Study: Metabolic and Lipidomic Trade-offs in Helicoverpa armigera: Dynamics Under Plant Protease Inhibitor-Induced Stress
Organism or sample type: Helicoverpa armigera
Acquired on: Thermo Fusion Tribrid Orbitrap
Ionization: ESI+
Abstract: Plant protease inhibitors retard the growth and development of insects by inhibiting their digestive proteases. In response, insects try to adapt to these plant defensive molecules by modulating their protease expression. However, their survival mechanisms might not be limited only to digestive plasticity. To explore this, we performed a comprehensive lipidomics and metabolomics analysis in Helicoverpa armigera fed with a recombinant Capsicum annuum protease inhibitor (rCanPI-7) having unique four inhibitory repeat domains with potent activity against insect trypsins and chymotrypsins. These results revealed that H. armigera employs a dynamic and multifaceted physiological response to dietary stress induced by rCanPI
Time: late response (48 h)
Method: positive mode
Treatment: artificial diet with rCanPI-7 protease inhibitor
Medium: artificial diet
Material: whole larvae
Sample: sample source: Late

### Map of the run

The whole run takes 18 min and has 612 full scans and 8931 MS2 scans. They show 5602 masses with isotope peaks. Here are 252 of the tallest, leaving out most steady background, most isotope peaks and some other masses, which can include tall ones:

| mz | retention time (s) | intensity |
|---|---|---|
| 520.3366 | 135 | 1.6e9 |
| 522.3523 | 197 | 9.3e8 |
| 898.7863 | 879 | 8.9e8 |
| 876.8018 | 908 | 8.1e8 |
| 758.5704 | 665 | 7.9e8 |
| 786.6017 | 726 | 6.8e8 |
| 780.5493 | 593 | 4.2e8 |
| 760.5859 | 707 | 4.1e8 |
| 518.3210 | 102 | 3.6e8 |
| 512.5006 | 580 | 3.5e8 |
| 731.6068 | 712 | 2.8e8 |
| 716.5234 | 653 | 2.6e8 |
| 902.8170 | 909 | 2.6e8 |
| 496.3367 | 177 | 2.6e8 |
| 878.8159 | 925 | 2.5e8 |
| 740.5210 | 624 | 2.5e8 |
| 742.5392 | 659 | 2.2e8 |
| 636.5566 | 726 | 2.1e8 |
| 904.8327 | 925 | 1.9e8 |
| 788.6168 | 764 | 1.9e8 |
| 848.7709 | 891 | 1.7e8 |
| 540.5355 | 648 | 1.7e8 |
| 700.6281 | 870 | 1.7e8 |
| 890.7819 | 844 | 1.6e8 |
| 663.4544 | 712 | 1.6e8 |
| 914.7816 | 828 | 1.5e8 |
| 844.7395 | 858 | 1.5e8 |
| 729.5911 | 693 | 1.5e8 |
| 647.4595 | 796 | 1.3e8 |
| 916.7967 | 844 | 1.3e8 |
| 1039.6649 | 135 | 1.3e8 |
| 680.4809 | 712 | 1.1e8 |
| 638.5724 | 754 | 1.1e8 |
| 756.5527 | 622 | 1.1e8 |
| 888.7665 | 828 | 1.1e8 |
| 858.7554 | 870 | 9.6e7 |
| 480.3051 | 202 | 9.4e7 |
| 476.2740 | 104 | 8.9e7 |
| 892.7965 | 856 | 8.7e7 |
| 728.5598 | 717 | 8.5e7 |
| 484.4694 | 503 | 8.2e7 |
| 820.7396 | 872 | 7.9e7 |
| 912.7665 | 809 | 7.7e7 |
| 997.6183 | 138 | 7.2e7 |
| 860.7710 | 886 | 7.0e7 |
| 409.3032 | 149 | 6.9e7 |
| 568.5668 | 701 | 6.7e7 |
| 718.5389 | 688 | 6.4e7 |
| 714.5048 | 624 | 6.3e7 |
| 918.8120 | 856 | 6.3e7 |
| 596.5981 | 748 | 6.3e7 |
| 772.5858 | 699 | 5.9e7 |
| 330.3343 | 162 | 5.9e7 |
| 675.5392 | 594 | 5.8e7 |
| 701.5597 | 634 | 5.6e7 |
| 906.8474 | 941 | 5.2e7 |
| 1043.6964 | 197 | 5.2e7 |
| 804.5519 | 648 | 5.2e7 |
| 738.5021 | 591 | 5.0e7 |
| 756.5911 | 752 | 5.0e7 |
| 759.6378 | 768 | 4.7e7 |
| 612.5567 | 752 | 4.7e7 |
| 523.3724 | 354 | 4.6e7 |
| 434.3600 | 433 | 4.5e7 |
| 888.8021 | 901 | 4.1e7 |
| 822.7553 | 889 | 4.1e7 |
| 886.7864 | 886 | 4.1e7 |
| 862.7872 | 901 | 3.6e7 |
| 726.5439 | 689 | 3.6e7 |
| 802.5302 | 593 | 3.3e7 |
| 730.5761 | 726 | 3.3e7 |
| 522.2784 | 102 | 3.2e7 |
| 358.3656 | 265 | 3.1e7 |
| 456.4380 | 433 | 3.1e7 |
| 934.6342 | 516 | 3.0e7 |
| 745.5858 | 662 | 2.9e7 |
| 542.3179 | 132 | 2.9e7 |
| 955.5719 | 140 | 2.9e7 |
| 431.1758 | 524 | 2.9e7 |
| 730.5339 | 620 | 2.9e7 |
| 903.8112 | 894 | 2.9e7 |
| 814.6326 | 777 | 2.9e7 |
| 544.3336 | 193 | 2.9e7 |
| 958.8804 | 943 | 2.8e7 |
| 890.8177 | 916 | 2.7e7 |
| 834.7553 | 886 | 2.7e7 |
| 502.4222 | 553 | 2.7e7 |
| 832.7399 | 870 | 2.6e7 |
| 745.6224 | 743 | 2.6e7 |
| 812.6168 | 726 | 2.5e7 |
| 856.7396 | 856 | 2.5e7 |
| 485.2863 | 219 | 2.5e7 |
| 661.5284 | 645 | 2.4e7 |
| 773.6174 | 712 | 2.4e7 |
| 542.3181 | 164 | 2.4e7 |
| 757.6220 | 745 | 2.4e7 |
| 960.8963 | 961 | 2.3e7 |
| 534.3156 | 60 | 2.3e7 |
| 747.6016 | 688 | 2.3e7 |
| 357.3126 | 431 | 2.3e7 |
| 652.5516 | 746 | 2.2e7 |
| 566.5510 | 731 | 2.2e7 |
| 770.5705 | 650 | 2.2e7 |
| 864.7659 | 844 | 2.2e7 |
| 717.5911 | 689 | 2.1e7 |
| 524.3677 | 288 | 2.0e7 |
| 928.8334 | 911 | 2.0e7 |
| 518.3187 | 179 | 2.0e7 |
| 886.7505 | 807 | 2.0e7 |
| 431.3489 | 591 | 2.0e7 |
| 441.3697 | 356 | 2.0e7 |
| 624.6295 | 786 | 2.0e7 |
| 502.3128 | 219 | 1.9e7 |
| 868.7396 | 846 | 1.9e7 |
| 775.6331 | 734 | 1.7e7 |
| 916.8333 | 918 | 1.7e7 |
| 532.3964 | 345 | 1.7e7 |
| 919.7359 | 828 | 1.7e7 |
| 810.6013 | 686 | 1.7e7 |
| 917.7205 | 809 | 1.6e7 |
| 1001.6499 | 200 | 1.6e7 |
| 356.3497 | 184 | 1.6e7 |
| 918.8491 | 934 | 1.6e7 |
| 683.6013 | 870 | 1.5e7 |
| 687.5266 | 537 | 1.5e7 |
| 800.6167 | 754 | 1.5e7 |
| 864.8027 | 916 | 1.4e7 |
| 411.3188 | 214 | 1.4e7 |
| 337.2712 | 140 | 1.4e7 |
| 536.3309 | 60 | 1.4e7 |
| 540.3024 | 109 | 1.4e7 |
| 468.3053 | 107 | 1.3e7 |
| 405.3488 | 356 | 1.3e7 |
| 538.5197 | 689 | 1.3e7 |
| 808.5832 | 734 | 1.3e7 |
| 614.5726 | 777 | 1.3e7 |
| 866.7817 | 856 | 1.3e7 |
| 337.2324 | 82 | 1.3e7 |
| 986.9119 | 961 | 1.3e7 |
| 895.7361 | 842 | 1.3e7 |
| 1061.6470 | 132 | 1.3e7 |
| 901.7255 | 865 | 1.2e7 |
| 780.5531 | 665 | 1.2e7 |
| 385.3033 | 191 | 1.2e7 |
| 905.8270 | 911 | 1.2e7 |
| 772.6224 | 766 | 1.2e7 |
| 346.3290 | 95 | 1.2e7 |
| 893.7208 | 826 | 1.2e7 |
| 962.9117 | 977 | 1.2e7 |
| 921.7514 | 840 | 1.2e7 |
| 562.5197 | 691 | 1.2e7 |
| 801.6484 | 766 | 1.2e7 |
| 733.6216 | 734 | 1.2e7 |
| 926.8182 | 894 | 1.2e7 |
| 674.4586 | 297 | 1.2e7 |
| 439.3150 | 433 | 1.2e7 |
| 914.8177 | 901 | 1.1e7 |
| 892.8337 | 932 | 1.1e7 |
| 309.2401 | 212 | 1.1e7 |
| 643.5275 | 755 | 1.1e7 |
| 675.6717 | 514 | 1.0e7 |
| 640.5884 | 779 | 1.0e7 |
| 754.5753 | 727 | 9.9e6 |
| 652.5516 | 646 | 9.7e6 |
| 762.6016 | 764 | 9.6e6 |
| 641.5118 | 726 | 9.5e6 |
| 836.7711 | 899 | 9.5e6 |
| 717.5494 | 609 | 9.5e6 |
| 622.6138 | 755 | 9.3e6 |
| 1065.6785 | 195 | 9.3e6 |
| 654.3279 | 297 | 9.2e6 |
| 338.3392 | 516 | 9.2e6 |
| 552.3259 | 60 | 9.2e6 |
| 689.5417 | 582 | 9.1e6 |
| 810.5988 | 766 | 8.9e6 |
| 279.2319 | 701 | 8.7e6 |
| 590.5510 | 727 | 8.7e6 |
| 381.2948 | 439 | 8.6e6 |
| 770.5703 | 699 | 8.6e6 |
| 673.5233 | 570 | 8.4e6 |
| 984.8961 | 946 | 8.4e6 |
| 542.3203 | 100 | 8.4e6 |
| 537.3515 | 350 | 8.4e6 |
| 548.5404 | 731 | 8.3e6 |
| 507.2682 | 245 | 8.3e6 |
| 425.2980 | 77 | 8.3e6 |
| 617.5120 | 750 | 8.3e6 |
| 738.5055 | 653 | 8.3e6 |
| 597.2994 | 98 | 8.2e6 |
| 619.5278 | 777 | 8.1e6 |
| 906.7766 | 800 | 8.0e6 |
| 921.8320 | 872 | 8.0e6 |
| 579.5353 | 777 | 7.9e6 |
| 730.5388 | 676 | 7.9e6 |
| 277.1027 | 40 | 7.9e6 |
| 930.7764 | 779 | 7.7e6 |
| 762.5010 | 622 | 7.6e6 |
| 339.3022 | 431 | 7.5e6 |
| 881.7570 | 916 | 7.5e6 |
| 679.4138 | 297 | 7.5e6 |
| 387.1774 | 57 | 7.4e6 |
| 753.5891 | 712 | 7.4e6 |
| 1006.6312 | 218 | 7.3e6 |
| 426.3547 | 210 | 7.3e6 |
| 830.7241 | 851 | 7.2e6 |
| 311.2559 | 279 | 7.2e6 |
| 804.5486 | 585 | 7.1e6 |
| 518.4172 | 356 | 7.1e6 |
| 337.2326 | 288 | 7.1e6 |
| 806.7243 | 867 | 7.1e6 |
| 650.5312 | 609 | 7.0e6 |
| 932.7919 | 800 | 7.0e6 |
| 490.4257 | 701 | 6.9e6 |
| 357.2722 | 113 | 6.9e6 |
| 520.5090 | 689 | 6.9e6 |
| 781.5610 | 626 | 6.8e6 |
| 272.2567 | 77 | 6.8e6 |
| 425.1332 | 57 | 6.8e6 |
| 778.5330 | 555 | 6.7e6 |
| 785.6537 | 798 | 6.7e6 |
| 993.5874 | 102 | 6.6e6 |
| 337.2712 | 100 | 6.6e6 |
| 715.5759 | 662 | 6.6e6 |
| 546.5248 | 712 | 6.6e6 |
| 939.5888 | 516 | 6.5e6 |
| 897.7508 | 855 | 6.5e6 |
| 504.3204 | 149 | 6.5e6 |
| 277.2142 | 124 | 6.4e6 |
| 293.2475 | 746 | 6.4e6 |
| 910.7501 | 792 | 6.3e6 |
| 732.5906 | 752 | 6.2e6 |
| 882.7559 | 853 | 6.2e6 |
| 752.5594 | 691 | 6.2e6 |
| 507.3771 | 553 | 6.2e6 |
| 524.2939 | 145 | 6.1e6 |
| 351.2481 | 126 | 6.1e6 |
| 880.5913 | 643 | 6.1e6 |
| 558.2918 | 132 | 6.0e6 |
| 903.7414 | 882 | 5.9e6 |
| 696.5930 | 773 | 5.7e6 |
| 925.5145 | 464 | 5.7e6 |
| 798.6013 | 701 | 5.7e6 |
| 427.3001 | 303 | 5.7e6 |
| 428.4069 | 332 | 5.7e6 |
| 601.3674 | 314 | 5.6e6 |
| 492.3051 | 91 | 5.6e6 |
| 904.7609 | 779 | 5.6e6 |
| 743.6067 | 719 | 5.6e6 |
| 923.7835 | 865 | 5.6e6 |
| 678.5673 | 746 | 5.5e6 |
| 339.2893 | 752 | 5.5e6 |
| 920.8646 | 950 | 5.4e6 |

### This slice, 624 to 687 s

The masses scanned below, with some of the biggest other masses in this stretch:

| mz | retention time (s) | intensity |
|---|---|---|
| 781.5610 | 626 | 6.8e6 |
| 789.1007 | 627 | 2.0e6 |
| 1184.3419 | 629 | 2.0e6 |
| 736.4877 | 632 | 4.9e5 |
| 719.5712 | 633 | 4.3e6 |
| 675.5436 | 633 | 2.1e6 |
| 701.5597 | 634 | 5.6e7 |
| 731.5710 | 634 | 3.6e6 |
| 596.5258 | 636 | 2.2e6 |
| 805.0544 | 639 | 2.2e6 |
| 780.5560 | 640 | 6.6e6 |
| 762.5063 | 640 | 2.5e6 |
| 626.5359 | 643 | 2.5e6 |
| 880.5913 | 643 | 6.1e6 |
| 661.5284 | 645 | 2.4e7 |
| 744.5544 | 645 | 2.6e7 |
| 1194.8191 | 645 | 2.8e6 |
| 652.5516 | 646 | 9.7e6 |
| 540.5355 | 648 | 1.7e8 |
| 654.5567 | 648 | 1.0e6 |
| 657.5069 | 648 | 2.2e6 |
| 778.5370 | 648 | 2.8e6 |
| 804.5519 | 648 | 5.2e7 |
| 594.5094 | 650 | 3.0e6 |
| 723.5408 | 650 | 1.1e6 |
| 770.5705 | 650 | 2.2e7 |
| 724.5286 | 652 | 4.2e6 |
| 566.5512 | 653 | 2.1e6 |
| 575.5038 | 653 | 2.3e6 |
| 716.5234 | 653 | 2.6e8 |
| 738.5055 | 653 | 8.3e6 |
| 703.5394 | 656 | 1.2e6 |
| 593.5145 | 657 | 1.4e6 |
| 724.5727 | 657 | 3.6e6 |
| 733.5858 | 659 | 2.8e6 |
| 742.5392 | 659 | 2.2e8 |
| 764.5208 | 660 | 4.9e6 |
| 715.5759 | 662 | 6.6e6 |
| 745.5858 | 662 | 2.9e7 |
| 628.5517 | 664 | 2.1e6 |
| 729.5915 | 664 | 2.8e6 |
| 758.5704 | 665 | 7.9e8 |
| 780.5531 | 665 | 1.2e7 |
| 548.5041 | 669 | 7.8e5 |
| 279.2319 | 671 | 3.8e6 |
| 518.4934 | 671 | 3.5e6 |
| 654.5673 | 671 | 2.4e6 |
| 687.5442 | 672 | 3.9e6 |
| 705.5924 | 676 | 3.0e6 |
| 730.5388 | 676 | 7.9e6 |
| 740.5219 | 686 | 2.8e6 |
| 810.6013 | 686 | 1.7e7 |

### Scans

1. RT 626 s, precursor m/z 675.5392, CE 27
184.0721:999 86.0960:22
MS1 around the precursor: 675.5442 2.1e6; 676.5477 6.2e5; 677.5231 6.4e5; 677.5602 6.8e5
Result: C37H76N2O6P+; most likely C37H75N2O6P as [M+H]+. No structure assigned. Confidence 0.96.
Peak formulas, by exact mass:
- 184.0721: C5H15NO4P+

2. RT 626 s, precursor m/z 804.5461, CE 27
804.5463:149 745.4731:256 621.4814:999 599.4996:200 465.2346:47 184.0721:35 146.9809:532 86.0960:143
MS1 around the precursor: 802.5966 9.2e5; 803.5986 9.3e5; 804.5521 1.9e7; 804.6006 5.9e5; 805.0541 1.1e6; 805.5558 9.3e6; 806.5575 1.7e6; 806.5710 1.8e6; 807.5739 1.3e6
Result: C44H80NNaO8P+; most likely C44H80NO8P as [M+Na]+. No structure assigned. Confidence 0.94. Class: Glycerophospholipids.
Peak formulas, by exact mass:
- 86.0960: C5H12N+
- 146.9809: C2H5NaO4P+
- 745.4731: C41H71NaO8P+
- 804.5463: C44H80NNaO8P+ (precursor)

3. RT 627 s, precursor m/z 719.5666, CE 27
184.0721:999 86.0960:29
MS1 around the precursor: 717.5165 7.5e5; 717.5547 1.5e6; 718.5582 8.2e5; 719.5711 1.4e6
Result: The ion is C39H80N2O7P+. This ion alone may not settle the call. Confidence 0.93.
Peak formulas, by exact mass:
- 184.0721: C5H15NO4P+

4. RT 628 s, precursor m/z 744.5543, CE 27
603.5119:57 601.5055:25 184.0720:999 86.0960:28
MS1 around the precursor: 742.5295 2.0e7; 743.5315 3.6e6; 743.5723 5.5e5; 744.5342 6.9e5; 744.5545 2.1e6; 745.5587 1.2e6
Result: The ion is C41H79NO8P+. Confidence 1.00. Class: Glycerophospholipids.
Peak formulas, by exact mass:
- 184.0720: C5H15NO4P+

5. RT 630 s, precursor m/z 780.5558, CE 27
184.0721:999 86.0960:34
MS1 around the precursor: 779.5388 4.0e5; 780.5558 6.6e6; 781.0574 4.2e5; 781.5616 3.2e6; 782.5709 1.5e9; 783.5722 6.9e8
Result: C44H79NO8P+; most likely C44H78NO8P as [M+H]+. No structure assigned. Confidence 1.00. Class: Glycerophospholipids.
Peak formulas, by exact mass:
- 184.0721: C5H15NO4P+

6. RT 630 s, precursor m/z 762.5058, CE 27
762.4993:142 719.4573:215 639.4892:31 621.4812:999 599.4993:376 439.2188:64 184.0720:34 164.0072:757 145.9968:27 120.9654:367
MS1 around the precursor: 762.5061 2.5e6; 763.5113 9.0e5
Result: C41H74NNaO8P+; most likely C41H74NO8P as [M+Na]+. No structure assigned. Confidence 0.94. Class: Glycerophospholipids.
Peak formulas, by exact mass:
- 164.0072: C2H8NNaO4P+
- 621.4812: C39H66NaO4+
- 719.4573: C39H69NaO8P+
- 762.4993: C41H74NNaO8P+ (precursor)

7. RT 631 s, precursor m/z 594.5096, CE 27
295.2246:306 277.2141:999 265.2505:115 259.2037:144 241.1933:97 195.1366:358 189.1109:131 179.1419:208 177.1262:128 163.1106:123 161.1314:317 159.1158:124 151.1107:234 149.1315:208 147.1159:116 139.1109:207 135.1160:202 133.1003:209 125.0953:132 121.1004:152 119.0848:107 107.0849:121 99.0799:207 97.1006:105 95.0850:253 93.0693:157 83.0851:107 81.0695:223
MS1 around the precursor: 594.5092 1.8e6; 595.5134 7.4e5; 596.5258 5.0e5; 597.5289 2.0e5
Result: C36H68NO5+; most likely C36H64O5 as [M+NH4]+. No structure assigned. Confidence 0.91.
Peak formulas, by exact mass:
- 81.0695: C6H9+
- 83.0851: C6H11+
- 93.0693: C7H9+
- 95.0850: C7H11+
- 97.1006: C7H13+
- 99.0799: C6H11O+
- 107.0849: C8H11+
- 119.0848: C9H11+
- 121.1004: C9H13+
- 125.0953: C8H13O+
- 133.1003: C10H13+
- 135.1160: C10H15+
- 139.1109: C9H15O+
- 147.1159: C11H15+
- 149.1315: C11H17+
- 151.1107: C10H15O+
- 159.1158: C12H15+
- 161.1314: C12H17+
- 163.1106: C11H15O+
- 177.1262: C12H17O+
- 179.1419: C12H19O+
- 189.1109: C9H17O4+
- 195.1366: C12H19O2+
- 241.1933: C18H25+
- 259.2037: C18H27O+
- 265.2505: C18H33O+
- 277.2141: C18H29O2+
- 295.2246: C18H31O3+

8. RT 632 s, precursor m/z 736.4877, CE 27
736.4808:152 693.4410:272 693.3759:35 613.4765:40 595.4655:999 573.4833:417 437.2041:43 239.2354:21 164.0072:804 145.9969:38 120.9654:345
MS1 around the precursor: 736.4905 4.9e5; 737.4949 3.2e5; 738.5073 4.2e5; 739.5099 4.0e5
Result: C39H72NNaO8P+; most likely C39H72NO8P as [M+Na]+. No structure assigned. Confidence 0.99. Class: Glycerophospholipids.
Peak formulas, by exact mass:
- 164.0072: C2H8NNaO4P+
- 437.2041: C21H35NaO6P+
- 595.4655: C37H64NaO4+
- 693.4410: C37H67NaO8P+
- 736.4808: C39H72NNaO8P+ (precursor)

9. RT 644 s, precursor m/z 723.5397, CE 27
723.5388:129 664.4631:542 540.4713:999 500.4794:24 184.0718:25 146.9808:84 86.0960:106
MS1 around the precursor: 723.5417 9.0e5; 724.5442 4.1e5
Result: [M+Na]+ of SM 34:2;O2, C39H77N2O6P. A better scan would help confirm this. Confidence 0.91.
Peak formulas, by exact mass:
- 86.0960: C5H12N+
- 664.4631: C36H68NNaO6P+
- 723.5388: C39H77N2NaO6P+ (precursor)

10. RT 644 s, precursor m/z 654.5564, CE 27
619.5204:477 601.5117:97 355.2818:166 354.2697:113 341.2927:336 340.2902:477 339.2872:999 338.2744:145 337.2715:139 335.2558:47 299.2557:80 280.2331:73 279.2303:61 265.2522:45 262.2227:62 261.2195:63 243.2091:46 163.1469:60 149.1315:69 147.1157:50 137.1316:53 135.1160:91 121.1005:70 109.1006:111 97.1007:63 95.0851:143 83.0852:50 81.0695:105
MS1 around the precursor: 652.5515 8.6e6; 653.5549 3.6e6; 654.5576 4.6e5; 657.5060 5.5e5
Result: Best ion formula, uncertain: C39H74NO6+. The selected precursor is its M+2 isotope peak. Confidence 0.83.

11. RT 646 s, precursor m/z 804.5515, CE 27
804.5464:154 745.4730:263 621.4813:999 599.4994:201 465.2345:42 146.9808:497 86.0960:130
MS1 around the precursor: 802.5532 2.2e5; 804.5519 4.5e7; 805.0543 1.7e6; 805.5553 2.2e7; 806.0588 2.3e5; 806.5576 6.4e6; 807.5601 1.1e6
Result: C44H80NNaO8P+; most likely C44H80NO8P as [M+Na]+. No structure assigned. Confidence 0.89. Class: Glycerophospholipids. A better scan would help confirm this.
Peak formulas, by exact mass:
- 86.0960: C5H12N+
- 146.9808: C2H5NaO4P+
- 745.4730: C41H71NaO8P+
- 804.5464: C44H80NNaO8P+ (precursor)

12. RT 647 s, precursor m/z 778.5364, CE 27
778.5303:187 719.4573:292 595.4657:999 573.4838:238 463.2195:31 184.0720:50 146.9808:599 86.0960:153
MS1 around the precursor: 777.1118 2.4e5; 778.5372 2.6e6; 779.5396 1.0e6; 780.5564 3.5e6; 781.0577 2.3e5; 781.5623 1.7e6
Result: Best ion formula, uncertain: C42H78NNaO8P+. Confidence 0.51. Class: Glycerophospholipids.
Peak formulas, by exact mass:
- 86.0960: C5H12N+
- 146.9808: C2H5NaO4P+
- 719.4573: C39H69NaO8P+
- 778.5303: C42H78NNaO8P+ (precursor)

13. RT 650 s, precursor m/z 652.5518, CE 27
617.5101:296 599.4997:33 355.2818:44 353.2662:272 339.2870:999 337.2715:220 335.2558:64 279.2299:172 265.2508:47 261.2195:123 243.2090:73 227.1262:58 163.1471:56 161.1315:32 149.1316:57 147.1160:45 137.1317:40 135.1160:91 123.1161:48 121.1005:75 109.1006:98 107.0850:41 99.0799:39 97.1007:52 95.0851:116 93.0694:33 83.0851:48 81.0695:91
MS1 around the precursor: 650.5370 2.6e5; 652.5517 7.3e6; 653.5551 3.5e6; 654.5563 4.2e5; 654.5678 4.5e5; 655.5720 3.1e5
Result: Best ion formula, uncertain: C39H74NO6+.
Peak formulas, by exact mass:
- 81.0695: C6H9+
- 83.0851: C6H11+
- 95.0851: C7H11+
- 97.1007: C7H13+
- 107.0850: C8H11+
- 109.1006: C8H13+
- 121.1005: C9H13+
- 123.1161: C9H15+
- 135.1160: C10H15+
- 137.1317: C10H17+
- 147.1160: C11H15+
- 149.1316: C11H17+
- 163.1471: C12H19+
- 227.1262: C12H19O4+
- 243.2090: C18H27+
- 261.2195: C18H29O+
- 265.2508: C18H33O+
- 279.2299: C18H31O2+
- 335.2558: C21H35O3+
- 337.2715: C21H37O3+
- 339.2870: C21H39O3+
- 353.2662: C21H37O4+
- 355.2818: C21H39O4+
- 617.5101: C39H69O5+

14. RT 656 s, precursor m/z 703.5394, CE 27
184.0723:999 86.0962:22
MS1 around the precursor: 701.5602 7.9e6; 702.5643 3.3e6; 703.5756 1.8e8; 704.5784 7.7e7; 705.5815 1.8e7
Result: A weak lead: SM 33:2;O3, C38H75N2O7P, [M+H]+. Confidence 0.62. The spectrum may be mixed.
Peak formulas, by exact mass:
- 184.0723: C5H15NO4P+

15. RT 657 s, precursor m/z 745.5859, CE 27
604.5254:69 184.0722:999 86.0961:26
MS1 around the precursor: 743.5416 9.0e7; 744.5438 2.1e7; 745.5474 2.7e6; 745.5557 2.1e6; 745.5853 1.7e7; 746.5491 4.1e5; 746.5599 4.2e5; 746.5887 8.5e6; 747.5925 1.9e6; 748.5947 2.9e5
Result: C41H82N2O7P+; most likely C41H81N2O7P as [M+H]+. No structure assigned. Confidence 0.79.
Peak formulas, by exact mass:
- 184.0722: C5H15NO4P+
- 604.5254: C38H70NO4+

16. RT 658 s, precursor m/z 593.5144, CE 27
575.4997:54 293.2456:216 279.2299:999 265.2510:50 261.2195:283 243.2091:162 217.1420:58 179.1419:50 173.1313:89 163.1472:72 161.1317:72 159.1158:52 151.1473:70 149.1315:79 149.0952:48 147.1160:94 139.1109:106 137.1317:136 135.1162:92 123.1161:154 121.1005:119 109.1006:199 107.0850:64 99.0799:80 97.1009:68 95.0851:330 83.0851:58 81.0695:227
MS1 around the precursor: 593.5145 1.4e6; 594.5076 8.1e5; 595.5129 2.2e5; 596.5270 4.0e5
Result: C37H69O5+; most likely C37H68O5 as [M+H]+. No structure assigned. Confidence 0.85. Class: Fatty Acyls.
Peak formulas, by exact mass:
- 81.0695: C6H9+
- 83.0851: C6H11+
- 95.0851: C7H11+
- 97.1009: C7H13+
- 99.0799: C6H11O+
- 107.0850: C8H11+
- 109.1006: C8H13+
- 121.1005: C9H13+
- 123.1161: C9H15+
- 135.1162: C10H15+
- 137.1317: C10H17+
- 139.1109: C9H15O+
- 147.1160: C11H15+
- 149.0952: C10H13O+
- 149.1315: C11H17+
- 151.1473: C11H19+
- 159.1158: C12H15+
- 161.1317: C12H17+
- 163.1472: C12H19+
- 173.1313: C13H17+
- 179.1419: C12H19O+
- 217.1420: C11H21O4+
- 243.2091: C18H27+
- 261.2195: C18H29O+
- 265.2510: C18H33O+
- 279.2299: C18H31O2+
- 293.2456: C19H33O2+
- 575.4997: C37H67O4+

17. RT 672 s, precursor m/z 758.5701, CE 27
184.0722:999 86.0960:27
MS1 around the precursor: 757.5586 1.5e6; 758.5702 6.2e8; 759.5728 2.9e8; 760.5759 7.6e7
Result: [M+H]+ of PC 34:2, C42H80NO8P. Confidence 0.99.
Peak formulas, by exact mass:
- 184.0722: C5H15NO4P+

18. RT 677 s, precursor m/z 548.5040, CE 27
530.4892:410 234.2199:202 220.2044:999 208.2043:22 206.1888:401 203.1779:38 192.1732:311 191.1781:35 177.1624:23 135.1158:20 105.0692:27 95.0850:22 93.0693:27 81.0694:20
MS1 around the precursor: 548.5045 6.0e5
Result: A weak lead: Cer 35:3;O2, C35H65NO3, [M+H]+. Confidence 0.54.
Peak formulas, by exact mass:
- 192.1732: C13H22N+
- 206.1888: C14H24N+
- 220.2044: C15H26N+
- 234.2199: C16H28N+
- 530.4892: C35H64NO2+

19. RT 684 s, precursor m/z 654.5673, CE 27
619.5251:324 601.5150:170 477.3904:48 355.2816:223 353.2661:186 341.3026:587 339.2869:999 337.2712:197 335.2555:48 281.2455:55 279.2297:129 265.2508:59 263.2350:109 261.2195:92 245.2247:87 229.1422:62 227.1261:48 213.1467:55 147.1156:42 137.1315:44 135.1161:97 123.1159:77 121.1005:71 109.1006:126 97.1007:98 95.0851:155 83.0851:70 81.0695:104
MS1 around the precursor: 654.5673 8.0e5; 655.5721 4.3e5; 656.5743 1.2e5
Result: C39H76NO6+; most likely C39H72O6 as [M+NH4]+. No structure assigned. Confidence 0.99. Class: Glycerolipids.
Peak formulas, by exact mass:
- 81.0695: C6H9+
- 83.0851: C6H11+
- 95.0851: C7H11+
- 97.1007: C7H13+
- 109.1006: C8H13+
- 121.1005: C9H13+
- 123.1159: C9H15+
- 135.1161: C10H15+
- 137.1315: C10H17+
- 147.1156: C11H15+
- 213.1467: C12H21O3+
- 227.1261: C12H19O4+
- 229.1422: C12H21O4+
- 245.2247: C18H29+
- 261.2195: C18H29O+
- 263.2350: C18H31O+
- 265.2508: C18H33O+
- 279.2297: C18H31O2+
- 281.2455: C18H33O2+
- 335.2555: C21H35O3+
- 337.2712: C21H37O3+
- 339.2869: C21H39O3+
- 341.3026: C21H41O3+
- 353.2661: C21H37O4+
- 355.2816: C21H39O4+
- 601.5150: C39H69O4+
- 619.5251: C39H71O5+

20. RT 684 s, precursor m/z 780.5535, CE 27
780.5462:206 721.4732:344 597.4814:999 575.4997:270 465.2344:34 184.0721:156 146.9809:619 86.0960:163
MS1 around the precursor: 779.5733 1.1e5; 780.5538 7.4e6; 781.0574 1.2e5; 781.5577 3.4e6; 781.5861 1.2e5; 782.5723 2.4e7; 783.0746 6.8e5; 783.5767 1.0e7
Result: Comes out with scan 17, and the two masses fit one molecule, C42H80NO8P, as [M+H]+ there and [M+Na]+ here. The ion is then C42H80NNaO8P+.
Peak formulas, by exact mass:
- 86.0960: C5H12N+
- 146.9809: C2H5NaO4P+
- 721.4732: C39H71NaO8P+
- 780.5462: C42H80NNaO8P+ (precursor)

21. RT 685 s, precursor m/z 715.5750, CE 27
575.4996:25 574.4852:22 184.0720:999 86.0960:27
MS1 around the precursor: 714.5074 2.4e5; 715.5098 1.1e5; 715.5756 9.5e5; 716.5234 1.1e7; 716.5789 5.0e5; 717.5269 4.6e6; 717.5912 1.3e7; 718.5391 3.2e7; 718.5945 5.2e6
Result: [M+H]+ of SM 35:2;O2, C40H79N2O6P (rule-based lipid annotation).
Peak formulas, by exact mass:
- 184.0720: C5H15NO4P+

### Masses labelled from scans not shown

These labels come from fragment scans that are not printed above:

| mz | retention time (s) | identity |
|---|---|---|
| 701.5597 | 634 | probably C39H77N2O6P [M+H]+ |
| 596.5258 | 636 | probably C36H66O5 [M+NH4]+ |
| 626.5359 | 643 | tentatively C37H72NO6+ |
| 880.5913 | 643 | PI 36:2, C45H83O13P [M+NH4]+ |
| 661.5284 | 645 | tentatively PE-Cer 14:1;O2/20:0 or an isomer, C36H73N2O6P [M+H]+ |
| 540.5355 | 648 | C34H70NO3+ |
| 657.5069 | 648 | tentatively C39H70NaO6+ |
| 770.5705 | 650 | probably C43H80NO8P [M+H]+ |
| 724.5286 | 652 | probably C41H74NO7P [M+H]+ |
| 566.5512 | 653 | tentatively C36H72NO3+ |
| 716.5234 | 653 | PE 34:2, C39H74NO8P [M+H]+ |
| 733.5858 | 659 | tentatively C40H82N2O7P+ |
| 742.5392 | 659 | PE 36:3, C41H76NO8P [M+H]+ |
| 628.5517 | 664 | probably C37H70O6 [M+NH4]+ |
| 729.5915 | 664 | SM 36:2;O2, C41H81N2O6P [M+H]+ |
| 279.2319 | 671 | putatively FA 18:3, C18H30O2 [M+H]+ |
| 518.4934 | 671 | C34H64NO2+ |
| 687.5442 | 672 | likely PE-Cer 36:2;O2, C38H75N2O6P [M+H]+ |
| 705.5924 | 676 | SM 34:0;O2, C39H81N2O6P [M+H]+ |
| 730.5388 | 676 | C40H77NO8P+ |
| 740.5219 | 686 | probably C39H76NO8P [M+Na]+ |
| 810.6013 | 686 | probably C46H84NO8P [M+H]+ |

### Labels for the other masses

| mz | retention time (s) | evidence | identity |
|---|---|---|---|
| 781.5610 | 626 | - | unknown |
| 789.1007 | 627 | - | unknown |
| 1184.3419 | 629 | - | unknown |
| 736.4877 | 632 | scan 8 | probably C39H72NO8P [M+Na]+ |
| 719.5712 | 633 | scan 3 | probably C39H80N2O7P+ |
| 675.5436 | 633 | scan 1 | probably C37H75N2O6P [M+H]+ |
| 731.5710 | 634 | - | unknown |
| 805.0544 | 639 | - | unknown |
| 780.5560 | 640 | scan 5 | probably C44H78NO8P [M+H]+ |
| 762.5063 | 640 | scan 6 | probably C41H74NO8P [M+Na]+ |
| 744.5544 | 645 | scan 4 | C41H79NO8P+ |
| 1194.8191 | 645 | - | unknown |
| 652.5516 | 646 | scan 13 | tentatively C39H74NO6+ |
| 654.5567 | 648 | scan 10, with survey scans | probably an isotope peak of 652.5516 |
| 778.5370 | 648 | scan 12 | tentatively C42H78NNaO8P+ |
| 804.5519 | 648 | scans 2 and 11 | probably C44H80NO8P [M+Na]+ |
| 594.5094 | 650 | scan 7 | probably C36H64O5 [M+NH4]+ |
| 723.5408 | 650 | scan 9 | likely SM 34:2;O2, C39H77N2O6P [M+Na]+ |
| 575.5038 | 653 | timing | probably [M+H-H2O]+ of the molecule that gives 593.5145 (C37H68O5) |
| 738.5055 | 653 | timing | probably [M+Na]+ of the molecule that gives 716.5234 (PE 34:2) |
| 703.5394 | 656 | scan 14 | tentatively SM 33:2;O3, C38H75N2O7P [M+H]+ (the spectrum may be mixed) |
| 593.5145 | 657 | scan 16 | probably C37H68O5 [M+H]+ |
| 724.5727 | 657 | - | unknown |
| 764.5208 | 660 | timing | probably [M+Na]+ of the molecule that gives 742.5392 (PE 36:3) |
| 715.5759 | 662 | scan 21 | SM 35:2;O2, C40H79N2O6P [M+H]+ |
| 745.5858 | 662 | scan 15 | probably C41H81N2O7P [M+H]+ |
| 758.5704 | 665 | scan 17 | PC 34:2, C42H80NO8P [M+H]+ |
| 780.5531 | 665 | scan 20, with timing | probably [M+Na]+ of the molecule that gives 758.5704 (PC 34:2) |
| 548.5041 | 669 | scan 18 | tentatively Cer 35:3;O2, C35H65NO3 [M+H]+ |
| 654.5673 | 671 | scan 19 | probably C39H72O6 [M+NH4]+ |

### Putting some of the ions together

- At 653 s, 2 masses probably come from one molecule, PE 34:2 (C39H74NO8P): 716.5234 [M+H]+ and 738.5055 [M+Na]+.
- At 657 s, 2 masses probably come from one molecule, C37H68O5: 593.5145 [M+H]+ and 575.5038 [M+H-H2O]+.
- At 659 s, 2 masses probably come from one molecule, PE 36:3 (C41H76NO8P): 742.5392 [M+H]+ and 764.5208 [M+Na]+.
- At 665 s, 2 masses probably come from one molecule, PC 34:2 (C42H80NO8P): 758.5704 [M+H]+ and 780.5531 [M+Na]+.